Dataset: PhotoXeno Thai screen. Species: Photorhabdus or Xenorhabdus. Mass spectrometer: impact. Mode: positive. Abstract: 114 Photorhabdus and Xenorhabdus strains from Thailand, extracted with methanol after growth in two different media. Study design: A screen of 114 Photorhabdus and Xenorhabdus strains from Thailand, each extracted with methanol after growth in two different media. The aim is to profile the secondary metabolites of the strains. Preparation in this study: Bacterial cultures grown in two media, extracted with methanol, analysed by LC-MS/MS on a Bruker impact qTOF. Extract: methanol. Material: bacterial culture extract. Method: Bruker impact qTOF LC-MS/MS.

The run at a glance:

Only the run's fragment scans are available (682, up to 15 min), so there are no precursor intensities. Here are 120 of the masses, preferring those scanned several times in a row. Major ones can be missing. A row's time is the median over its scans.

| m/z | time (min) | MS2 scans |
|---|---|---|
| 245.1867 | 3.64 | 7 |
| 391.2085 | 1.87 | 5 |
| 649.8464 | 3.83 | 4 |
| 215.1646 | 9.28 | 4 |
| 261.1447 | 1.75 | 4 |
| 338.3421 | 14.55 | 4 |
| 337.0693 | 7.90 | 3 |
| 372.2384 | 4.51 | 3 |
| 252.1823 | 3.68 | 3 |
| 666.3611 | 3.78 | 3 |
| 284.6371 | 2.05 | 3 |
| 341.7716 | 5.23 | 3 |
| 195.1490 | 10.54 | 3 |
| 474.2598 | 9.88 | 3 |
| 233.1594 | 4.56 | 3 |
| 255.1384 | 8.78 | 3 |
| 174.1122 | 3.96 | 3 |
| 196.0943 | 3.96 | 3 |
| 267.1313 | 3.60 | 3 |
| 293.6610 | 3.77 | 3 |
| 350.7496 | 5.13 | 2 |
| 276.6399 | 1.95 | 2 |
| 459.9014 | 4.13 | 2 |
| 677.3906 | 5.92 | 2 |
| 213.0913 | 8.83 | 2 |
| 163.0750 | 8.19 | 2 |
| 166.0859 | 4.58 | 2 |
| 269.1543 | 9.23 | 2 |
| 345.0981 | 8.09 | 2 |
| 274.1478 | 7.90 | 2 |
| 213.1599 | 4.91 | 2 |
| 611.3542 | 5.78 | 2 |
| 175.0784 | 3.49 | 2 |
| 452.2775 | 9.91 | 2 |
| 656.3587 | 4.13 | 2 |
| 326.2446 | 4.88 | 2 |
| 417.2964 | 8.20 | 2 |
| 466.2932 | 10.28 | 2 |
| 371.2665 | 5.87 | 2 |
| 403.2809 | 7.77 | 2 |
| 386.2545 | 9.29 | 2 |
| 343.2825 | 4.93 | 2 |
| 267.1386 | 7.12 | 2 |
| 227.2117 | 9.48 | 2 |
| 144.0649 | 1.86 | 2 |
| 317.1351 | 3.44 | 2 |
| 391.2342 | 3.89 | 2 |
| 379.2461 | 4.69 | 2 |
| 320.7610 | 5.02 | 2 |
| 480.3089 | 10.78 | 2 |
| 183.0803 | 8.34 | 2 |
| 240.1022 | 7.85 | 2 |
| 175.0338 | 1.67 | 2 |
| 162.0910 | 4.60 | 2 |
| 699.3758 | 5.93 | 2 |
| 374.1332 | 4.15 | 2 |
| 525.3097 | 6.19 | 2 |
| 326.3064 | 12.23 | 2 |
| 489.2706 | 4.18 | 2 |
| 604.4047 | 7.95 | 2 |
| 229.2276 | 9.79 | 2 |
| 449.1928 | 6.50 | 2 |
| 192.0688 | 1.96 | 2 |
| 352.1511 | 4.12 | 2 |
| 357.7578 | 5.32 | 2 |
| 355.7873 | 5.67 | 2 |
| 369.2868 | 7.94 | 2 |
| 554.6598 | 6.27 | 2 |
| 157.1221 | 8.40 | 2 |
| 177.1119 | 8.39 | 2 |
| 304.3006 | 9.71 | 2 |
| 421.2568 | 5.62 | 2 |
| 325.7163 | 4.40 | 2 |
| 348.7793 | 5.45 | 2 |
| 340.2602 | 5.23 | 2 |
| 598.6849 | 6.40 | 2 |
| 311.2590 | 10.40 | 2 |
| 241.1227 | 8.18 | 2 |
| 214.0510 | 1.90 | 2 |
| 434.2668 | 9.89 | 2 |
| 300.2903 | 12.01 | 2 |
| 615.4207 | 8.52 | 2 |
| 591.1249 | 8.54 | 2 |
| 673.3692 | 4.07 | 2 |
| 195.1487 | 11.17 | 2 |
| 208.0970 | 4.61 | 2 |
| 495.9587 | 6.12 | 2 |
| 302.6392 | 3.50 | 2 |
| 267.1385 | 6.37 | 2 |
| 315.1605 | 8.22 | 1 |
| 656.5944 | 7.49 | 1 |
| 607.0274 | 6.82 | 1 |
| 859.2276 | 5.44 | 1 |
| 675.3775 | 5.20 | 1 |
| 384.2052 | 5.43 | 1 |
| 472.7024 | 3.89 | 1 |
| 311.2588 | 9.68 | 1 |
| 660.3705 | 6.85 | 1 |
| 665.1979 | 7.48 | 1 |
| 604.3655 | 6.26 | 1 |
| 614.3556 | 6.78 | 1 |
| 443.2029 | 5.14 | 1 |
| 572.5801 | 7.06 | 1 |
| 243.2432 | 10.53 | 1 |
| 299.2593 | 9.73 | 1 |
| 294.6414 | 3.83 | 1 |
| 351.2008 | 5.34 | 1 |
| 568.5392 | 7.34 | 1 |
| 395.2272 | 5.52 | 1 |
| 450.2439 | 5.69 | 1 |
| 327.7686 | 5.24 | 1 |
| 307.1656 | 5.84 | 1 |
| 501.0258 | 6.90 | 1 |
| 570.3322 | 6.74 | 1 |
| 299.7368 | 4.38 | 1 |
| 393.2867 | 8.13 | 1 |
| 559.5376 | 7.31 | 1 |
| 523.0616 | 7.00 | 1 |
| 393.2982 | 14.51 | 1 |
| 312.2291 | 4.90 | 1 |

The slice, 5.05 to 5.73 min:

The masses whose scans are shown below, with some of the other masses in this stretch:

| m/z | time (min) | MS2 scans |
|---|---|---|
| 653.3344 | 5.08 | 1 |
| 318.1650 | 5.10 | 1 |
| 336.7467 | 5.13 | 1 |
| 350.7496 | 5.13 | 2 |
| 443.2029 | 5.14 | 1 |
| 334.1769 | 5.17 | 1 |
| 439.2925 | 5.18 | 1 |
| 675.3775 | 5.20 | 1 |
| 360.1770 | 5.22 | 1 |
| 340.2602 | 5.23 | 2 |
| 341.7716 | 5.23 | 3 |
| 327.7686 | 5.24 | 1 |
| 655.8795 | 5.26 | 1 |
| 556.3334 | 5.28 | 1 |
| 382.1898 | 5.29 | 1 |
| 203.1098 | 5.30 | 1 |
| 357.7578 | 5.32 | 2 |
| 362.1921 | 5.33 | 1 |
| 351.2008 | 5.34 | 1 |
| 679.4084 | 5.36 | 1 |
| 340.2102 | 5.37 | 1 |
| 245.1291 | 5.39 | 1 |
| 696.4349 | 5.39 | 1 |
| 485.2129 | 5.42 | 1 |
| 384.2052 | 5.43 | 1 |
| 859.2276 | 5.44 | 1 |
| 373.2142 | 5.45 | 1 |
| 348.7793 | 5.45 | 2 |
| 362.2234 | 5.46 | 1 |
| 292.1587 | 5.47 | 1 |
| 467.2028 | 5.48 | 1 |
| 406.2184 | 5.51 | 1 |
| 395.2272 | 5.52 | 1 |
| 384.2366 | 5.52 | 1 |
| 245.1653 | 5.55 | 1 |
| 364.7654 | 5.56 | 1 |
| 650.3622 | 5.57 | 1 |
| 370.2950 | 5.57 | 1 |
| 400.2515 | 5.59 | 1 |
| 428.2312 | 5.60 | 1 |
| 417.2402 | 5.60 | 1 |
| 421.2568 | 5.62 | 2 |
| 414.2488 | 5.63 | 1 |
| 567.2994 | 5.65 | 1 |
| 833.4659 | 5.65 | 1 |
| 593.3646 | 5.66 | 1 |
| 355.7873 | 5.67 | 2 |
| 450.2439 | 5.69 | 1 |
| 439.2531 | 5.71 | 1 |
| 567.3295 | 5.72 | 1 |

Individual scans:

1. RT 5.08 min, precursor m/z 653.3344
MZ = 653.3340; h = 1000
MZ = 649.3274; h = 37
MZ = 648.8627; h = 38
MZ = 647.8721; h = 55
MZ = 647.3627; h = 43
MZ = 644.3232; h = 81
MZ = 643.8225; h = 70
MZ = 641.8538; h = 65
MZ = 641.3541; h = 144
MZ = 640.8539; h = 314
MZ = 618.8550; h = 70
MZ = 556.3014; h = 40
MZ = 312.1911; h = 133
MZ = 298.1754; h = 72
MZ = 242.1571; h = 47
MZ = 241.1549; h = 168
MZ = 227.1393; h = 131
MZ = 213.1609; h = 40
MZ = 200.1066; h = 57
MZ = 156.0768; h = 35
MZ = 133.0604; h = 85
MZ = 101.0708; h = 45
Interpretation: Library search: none. No formula scored well. By mass alone: 101.0708 C4H9N2O+.

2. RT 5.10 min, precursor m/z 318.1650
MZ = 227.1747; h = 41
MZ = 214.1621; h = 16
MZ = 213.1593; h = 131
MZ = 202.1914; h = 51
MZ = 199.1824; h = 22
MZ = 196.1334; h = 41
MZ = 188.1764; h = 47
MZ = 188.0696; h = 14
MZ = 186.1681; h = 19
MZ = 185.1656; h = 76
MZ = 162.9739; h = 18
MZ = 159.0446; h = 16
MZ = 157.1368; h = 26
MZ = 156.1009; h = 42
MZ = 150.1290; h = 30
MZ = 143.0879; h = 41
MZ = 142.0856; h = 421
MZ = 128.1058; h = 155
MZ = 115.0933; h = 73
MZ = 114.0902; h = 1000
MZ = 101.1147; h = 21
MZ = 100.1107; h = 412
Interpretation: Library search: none. Candidate ion formulas, none certain: C13H24N3O6+ 0.09. By mass alone: 100.1107 C6H14N+.

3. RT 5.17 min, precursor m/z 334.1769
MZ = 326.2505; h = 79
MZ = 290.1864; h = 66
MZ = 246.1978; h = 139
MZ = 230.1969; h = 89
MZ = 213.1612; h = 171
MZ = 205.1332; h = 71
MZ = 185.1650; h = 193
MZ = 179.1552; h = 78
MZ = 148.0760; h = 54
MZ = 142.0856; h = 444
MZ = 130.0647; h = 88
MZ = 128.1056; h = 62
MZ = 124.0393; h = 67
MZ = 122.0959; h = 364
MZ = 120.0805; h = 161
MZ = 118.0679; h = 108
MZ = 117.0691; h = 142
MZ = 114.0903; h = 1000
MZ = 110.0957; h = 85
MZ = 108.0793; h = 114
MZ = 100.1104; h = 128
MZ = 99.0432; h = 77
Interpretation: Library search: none. Candidate ion formulas, none certain: C15H29NO5P+ 0.26; C14H28N3O4S+ 0.10. By mass alone: 100.1104 C6H14N+.

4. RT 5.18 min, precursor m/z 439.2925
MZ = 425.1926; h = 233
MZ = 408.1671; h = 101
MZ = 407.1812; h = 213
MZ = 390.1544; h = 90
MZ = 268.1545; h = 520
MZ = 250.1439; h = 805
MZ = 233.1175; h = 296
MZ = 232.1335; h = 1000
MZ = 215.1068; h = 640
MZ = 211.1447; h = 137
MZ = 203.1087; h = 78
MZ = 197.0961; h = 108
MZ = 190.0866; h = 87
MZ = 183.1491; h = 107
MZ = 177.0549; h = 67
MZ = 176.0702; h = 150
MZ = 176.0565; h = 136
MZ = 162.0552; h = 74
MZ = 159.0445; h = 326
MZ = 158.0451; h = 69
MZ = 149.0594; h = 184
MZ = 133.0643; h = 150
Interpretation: Tentative composition C22H39N4O5+.
Fragment ions:
  133.0643 C9H9O+
  149.0594 C9H9O2+
  158.0451 C6H8NO4+
  159.0445 C10H7O2+
  162.0552 C9H8NO2+
  176.0702 C10H10NO2+
  177.0549 C10H9O3+
  183.1491 C10H19N2O+
  190.0866 C11H12NO2+
  197.0961 C14H13O+
  215.1068 C14H15O2+
  232.1335 C14H18NO2+
  233.1175 C14H17O3+
  250.1439 C14H20NO3+
  268.1545 C14H22NO4+

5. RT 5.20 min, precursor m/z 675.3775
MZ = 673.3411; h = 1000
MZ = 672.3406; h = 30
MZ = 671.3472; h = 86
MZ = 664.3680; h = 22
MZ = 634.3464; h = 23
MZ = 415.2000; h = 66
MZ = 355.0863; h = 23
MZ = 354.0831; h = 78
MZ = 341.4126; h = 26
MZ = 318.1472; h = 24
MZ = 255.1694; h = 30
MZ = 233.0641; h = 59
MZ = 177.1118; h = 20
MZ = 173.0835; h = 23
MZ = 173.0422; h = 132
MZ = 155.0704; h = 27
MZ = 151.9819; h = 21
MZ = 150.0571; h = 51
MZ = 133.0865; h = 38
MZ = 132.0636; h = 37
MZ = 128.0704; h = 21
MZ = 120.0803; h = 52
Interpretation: Tentative composition C30H59O16+. A better scan would help confirm this. Much of the strong signal is not assigned to this ion.

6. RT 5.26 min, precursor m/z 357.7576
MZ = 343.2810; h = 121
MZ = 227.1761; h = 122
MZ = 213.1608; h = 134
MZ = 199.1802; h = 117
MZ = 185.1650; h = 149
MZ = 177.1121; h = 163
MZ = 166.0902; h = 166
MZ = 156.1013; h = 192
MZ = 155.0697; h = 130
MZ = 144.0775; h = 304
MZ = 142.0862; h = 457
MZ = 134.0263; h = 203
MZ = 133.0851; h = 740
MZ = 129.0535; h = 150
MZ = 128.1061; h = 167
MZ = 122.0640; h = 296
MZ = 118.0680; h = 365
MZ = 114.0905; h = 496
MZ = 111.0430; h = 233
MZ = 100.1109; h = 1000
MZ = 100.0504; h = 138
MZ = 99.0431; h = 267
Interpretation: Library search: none. No formula scored well. By mass alone: 100.1109 C6H14N+.

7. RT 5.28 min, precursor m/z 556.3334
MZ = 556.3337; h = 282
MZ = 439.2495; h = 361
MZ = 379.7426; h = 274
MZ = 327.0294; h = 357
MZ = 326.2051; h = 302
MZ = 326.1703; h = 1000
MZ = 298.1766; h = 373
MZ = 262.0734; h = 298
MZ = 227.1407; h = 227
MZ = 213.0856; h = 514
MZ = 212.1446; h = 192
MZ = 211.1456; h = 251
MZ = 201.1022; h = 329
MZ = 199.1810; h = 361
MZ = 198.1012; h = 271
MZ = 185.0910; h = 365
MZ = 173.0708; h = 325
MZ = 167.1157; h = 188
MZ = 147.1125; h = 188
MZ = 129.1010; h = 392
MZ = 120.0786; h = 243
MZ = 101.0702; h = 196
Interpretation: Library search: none. No formula scored well. By mass alone: 101.0702 C4H9N2O+.

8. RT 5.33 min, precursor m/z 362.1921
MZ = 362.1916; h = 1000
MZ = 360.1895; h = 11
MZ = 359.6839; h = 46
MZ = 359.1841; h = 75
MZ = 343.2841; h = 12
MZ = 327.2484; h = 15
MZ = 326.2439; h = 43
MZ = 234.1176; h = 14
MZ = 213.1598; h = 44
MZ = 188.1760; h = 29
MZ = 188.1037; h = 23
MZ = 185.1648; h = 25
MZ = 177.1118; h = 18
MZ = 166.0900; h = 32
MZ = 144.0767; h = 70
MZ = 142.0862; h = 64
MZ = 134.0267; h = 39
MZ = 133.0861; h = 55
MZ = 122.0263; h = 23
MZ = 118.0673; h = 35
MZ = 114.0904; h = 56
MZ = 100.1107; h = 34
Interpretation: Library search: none. No formula scored well. By mass alone: 100.1107 C6H14N+.

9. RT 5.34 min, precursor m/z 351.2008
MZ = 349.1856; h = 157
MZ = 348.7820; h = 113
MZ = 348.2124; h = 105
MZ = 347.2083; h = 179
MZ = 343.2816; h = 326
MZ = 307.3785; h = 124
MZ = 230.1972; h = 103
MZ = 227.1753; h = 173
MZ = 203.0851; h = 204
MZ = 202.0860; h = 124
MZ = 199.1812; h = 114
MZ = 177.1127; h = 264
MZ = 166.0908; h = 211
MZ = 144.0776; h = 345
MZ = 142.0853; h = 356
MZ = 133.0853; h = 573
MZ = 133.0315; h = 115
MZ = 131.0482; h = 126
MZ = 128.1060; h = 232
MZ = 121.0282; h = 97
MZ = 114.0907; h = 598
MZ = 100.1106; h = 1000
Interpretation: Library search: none. No formula scored well. By mass alone: 100.1106 C6H14N+.

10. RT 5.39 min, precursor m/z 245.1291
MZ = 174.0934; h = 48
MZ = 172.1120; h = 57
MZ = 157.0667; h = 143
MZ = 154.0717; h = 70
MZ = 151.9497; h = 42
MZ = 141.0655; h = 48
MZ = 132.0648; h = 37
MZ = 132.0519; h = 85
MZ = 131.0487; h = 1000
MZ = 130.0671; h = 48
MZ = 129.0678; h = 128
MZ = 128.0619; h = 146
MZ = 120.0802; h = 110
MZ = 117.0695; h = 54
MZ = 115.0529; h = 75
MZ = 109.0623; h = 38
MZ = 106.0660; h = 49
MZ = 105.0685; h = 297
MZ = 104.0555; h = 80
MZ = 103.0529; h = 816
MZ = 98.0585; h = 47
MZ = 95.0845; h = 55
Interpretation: Tentative composition C14H17N2O2+. A better scan would help confirm this.
Fragment ions:
  95.0845 C7H11+
  98.0585 C5H8NO+
  103.0529 C8H7+
  105.0685 C8H9+
  106.0660 C7H8N+
  115.0529 C9H7+
  117.0695 C9H9+
  120.0802 C8H10N+
  129.0678 C10H9+
  131.0487 C9H7O+
  141.0655 C6H9N2O2+
  172.1120 C12H14N+ (C2H3NO2 lost)

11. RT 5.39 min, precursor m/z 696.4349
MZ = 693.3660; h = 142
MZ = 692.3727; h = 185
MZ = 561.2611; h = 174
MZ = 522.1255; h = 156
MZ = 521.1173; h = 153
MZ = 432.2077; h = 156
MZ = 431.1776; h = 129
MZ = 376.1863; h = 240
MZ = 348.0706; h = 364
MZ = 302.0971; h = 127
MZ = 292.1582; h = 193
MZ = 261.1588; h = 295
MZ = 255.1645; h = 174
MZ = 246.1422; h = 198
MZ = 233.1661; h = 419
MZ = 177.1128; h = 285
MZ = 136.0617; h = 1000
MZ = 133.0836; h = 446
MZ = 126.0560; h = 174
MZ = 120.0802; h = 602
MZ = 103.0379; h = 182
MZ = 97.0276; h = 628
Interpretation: Tentative composition C30H66NO16+. A better scan would help confirm this.

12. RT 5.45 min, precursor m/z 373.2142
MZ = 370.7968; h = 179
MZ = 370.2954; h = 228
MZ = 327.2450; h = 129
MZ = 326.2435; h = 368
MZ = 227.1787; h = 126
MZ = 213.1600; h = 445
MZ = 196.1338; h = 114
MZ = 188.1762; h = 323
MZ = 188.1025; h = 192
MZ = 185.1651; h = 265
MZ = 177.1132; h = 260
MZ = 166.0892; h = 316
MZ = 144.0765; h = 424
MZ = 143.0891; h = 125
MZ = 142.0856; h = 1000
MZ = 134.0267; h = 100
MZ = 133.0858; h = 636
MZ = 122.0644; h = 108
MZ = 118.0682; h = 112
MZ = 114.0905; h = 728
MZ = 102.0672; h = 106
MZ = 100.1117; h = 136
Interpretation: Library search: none. Candidate ion formulas, none certain: C18H33N2O4S+ 0.09. By mass alone: 100.1117 C6H14N+.

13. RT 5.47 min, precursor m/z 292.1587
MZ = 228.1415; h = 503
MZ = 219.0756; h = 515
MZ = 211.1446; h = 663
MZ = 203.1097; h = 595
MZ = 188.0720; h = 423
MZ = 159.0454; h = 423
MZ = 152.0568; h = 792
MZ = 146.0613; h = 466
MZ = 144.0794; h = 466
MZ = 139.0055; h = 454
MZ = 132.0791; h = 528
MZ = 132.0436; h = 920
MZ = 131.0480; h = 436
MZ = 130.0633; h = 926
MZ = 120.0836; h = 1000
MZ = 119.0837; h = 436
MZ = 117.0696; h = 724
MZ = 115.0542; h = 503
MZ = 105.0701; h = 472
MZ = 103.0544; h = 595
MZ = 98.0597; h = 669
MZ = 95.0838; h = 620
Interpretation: Tentative composition C13H26NO4S+. A better scan would help confirm this.
Fragment ions:
  95.0838 C7H11+
  98.0597 C5H8NO+
  103.0544 C8H7+
  105.0701 C8H9+
  115.0542 C9H7+
  117.0696 C9H9+
  119.0837 C9H11+
  120.0836 C5H14NS+
  130.0633 C9H8N+
  131.0480 C9H7O+
  132.0436 C8H6NO+
  132.0791 C9H10N+
  139.0055 C3H7O4S+
  144.0794 C10H10N+
  146.0613 C6H12NOS+
  159.0454 C7H11O2S+
  188.0720 C8H14NO2S+
  203.1097 C10H19O2S+ (C3H7NO2 lost)
  228.1415 C12H22NOS+ (CH2O2 + H2O lost)
Chance of each structure for C13H25NO4S [M+H]+:
  NC(CCSCCCCCCCCC(=O)O)C(=O)O (in silico) 0.10
  not listed 0.90

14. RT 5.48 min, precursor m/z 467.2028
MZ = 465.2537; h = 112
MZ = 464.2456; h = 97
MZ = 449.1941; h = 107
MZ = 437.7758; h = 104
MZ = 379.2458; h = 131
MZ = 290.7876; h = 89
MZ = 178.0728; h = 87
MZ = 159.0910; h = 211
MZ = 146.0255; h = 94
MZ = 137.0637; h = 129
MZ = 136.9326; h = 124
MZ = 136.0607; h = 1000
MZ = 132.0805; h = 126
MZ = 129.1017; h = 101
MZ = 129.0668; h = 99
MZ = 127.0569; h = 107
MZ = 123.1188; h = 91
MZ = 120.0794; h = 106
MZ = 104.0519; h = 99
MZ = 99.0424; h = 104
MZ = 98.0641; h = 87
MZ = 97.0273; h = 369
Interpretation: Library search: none. Candidate ion formulas, none certain: C19H35N2O9S+ 0.21. Mass differences fit H2O to 449.1941.

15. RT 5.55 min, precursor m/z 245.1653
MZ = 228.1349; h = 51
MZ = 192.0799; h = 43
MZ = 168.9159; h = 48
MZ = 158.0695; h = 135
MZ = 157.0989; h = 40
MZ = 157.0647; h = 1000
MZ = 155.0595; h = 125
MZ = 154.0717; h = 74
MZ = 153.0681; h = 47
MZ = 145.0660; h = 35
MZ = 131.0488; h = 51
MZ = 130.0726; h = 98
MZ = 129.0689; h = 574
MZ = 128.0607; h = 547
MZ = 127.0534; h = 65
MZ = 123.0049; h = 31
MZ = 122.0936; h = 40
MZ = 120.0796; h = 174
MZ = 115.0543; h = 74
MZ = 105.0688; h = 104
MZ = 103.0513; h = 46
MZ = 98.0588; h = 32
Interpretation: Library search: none. Candidate ion formulas, none certain: C15H21N2O+ 0.58. Top candidate: [M+H]+ of C15H20N2O. Under C15H21N2O+: assigned ions: 228.1349 C15H18NO+, 157.0647 C11H9O+, 153.0681 C12H9+, 131.0488 C9H7O+, 129.0689 C10H9+, 127.0534 C10H7+, 120.0796 C8H10N+, 115.0543 C9H7+, 105.0688 C8H9+.

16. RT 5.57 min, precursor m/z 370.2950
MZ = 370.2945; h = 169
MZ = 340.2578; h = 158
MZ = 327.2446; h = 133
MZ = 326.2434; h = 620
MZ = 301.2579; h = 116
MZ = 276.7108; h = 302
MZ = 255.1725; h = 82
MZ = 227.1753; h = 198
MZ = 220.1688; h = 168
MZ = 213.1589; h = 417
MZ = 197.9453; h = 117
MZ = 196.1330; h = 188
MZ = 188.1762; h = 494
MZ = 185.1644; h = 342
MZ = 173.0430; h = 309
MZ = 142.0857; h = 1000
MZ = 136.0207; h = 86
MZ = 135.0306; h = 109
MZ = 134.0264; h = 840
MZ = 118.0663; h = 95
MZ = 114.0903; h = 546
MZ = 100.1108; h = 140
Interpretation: Tentative composition C21H40NO4+. A better scan would help confirm this.
Fragment ions:
  100.1108 C6H14N+
  114.0903 C6H12NO+
  118.0663 C8H8N+
  142.0857 C7H12NO2+
  196.1330 C11H18NO2+
  370.2945 C21H40NO4+ (precursor)

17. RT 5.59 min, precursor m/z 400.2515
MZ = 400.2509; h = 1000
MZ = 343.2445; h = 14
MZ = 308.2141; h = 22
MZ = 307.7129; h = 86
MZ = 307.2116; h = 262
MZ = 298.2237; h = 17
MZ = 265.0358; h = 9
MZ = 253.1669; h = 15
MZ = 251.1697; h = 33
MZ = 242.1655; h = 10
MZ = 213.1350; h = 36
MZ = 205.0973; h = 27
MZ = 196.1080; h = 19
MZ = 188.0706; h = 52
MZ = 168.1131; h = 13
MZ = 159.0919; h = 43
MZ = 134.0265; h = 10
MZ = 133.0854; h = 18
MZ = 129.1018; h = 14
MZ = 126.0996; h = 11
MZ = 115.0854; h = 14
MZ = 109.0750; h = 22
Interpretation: Tentative composition C18H34N5O5+. The call may need more than this one scan.
Fragment ions:
  109.0750 C6H9N2+
  115.0854 C5H11N2O+
  129.1018 C6H13N2O+
  159.0919 C10H11N2+
  168.1131 C8H14N3O+
  188.0706 C11H10NO2+
  196.1080 C9H14N3O2+
  205.0973 C11H13N2O2+
  251.1697 C9H23N4O4+
  298.2237 C14H28N5O2+
  307.2116 C16H27N4O2+ (C2H7NO3 lost)
  400.2509 C18H34N5O5+ (precursor)

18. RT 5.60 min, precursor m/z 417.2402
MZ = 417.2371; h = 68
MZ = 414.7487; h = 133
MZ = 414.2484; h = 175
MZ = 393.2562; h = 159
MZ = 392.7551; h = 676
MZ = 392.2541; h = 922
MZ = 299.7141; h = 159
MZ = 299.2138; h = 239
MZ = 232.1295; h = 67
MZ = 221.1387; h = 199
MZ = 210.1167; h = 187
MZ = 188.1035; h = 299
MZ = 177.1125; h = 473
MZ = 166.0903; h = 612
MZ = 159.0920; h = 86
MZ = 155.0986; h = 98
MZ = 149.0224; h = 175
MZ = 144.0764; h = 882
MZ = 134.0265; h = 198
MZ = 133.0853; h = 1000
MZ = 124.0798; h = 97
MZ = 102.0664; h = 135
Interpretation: C23H33N2O5+; most likely C23H32N2O5 as [M+H]+. No structure assigned.

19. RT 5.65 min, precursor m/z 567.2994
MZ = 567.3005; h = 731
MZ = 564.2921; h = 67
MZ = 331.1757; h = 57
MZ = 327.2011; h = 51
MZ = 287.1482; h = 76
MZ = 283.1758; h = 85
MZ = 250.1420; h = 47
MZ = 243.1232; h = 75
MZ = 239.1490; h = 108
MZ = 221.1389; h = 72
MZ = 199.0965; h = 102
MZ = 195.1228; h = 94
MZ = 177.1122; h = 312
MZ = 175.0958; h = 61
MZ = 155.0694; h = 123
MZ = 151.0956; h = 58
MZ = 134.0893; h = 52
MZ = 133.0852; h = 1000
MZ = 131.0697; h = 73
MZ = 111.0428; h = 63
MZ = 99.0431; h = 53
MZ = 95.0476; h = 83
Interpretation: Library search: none. Candidate ion formulas, none certain: C26H47O13+ 0.24.

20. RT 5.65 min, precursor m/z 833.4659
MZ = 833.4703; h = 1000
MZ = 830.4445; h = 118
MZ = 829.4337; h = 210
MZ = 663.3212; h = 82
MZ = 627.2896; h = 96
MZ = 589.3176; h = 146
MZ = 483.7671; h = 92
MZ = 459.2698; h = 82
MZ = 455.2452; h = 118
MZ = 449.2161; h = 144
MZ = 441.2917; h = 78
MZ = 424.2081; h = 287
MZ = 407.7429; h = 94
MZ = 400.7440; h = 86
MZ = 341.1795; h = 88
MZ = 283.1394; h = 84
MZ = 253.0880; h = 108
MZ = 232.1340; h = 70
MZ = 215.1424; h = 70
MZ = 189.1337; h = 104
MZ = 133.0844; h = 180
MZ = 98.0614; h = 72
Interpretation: Tentative composition C46H65N4O10+. This ion alone may not settle the call.
Fragment ions:
  189.1337 C7H17N4O2+
  215.1424 C15H19O+
  232.1340 C14H18NO2+
  253.0880 C9H17O8+
  663.3212 C37H47N2O9+
  833.4703 C46H65N4O10+ (precursor)

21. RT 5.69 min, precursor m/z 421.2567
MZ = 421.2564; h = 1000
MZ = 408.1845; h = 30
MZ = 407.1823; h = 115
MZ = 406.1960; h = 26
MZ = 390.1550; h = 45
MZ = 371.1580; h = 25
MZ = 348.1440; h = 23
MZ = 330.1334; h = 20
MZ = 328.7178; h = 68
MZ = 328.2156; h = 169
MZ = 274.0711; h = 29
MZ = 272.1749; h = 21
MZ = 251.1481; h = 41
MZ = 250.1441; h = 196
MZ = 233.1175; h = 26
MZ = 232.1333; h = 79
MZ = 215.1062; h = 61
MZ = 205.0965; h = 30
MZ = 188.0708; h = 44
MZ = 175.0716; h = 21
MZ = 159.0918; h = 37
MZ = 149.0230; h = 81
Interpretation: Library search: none. No formula scored well.

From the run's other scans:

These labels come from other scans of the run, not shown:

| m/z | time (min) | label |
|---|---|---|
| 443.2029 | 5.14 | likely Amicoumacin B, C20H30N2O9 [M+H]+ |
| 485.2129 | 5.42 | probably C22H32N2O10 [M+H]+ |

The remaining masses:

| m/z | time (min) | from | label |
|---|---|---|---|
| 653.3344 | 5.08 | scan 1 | unknown |
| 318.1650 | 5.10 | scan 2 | unknown |
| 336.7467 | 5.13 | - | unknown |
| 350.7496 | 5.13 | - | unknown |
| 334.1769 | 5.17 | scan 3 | unknown |
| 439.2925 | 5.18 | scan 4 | tentatively C22H39N4O5+ |
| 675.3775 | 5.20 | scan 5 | tentatively C30H59O16+ (the spectrum may be mixed) |
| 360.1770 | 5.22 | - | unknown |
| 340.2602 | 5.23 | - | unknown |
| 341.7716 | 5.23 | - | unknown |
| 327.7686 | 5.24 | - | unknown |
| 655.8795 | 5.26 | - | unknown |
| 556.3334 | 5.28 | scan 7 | unknown |
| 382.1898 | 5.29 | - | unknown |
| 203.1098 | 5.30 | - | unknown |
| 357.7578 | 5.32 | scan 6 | unknown |
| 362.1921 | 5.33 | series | likely an ethoxylated polymer, in a series 44.026 Da apart in neutral mass |
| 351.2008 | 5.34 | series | likely an ethoxylated polymer, in a series 44.026 Da apart in neutral mass |
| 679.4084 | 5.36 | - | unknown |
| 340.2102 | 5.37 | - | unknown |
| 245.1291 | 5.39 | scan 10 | tentatively C14H17N2O2+ |
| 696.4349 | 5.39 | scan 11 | tentatively C30H66NO16+ |
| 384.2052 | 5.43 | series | likely an ethoxylated polymer, in a series 44.026 Da apart in neutral mass |
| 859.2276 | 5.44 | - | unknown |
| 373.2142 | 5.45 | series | likely an ethoxylated polymer, in a series 44.026 Da apart in neutral mass |
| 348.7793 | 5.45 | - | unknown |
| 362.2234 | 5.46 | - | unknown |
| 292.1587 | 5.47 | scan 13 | tentatively C13H26NO4S+ |
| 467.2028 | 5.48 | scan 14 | unknown |
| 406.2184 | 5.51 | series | likely an ethoxylated polymer, in a series 44.026 Da apart in neutral mass |
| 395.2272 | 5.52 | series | likely an ethoxylated polymer, in a series 44.026 Da apart in neutral mass |
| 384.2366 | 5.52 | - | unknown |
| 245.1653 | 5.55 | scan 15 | unknown |
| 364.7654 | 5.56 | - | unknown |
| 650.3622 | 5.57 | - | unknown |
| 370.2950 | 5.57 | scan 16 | tentatively C21H40NO4+ |
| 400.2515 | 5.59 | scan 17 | tentatively C18H34N5O5+ |
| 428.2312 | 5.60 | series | likely an ethoxylated polymer, in a series 44.026 Da apart in neutral mass |
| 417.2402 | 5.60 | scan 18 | probably C23H32N2O5 [M+H]+ |
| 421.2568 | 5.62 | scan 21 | unknown |
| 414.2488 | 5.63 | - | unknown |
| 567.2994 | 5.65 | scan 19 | unknown |
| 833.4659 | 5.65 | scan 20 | tentatively C46H65N4O10+ |
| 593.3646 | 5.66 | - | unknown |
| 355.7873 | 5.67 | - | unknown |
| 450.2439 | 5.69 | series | likely an ethoxylated polymer, in a series 44.026 Da apart in neutral mass |
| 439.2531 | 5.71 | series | likely an ethoxylated polymer, in a series 44.026 Da apart in neutral mass |
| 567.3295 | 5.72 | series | likely an ethoxylated polymer, in a series 44.026 Da apart in neutral mass |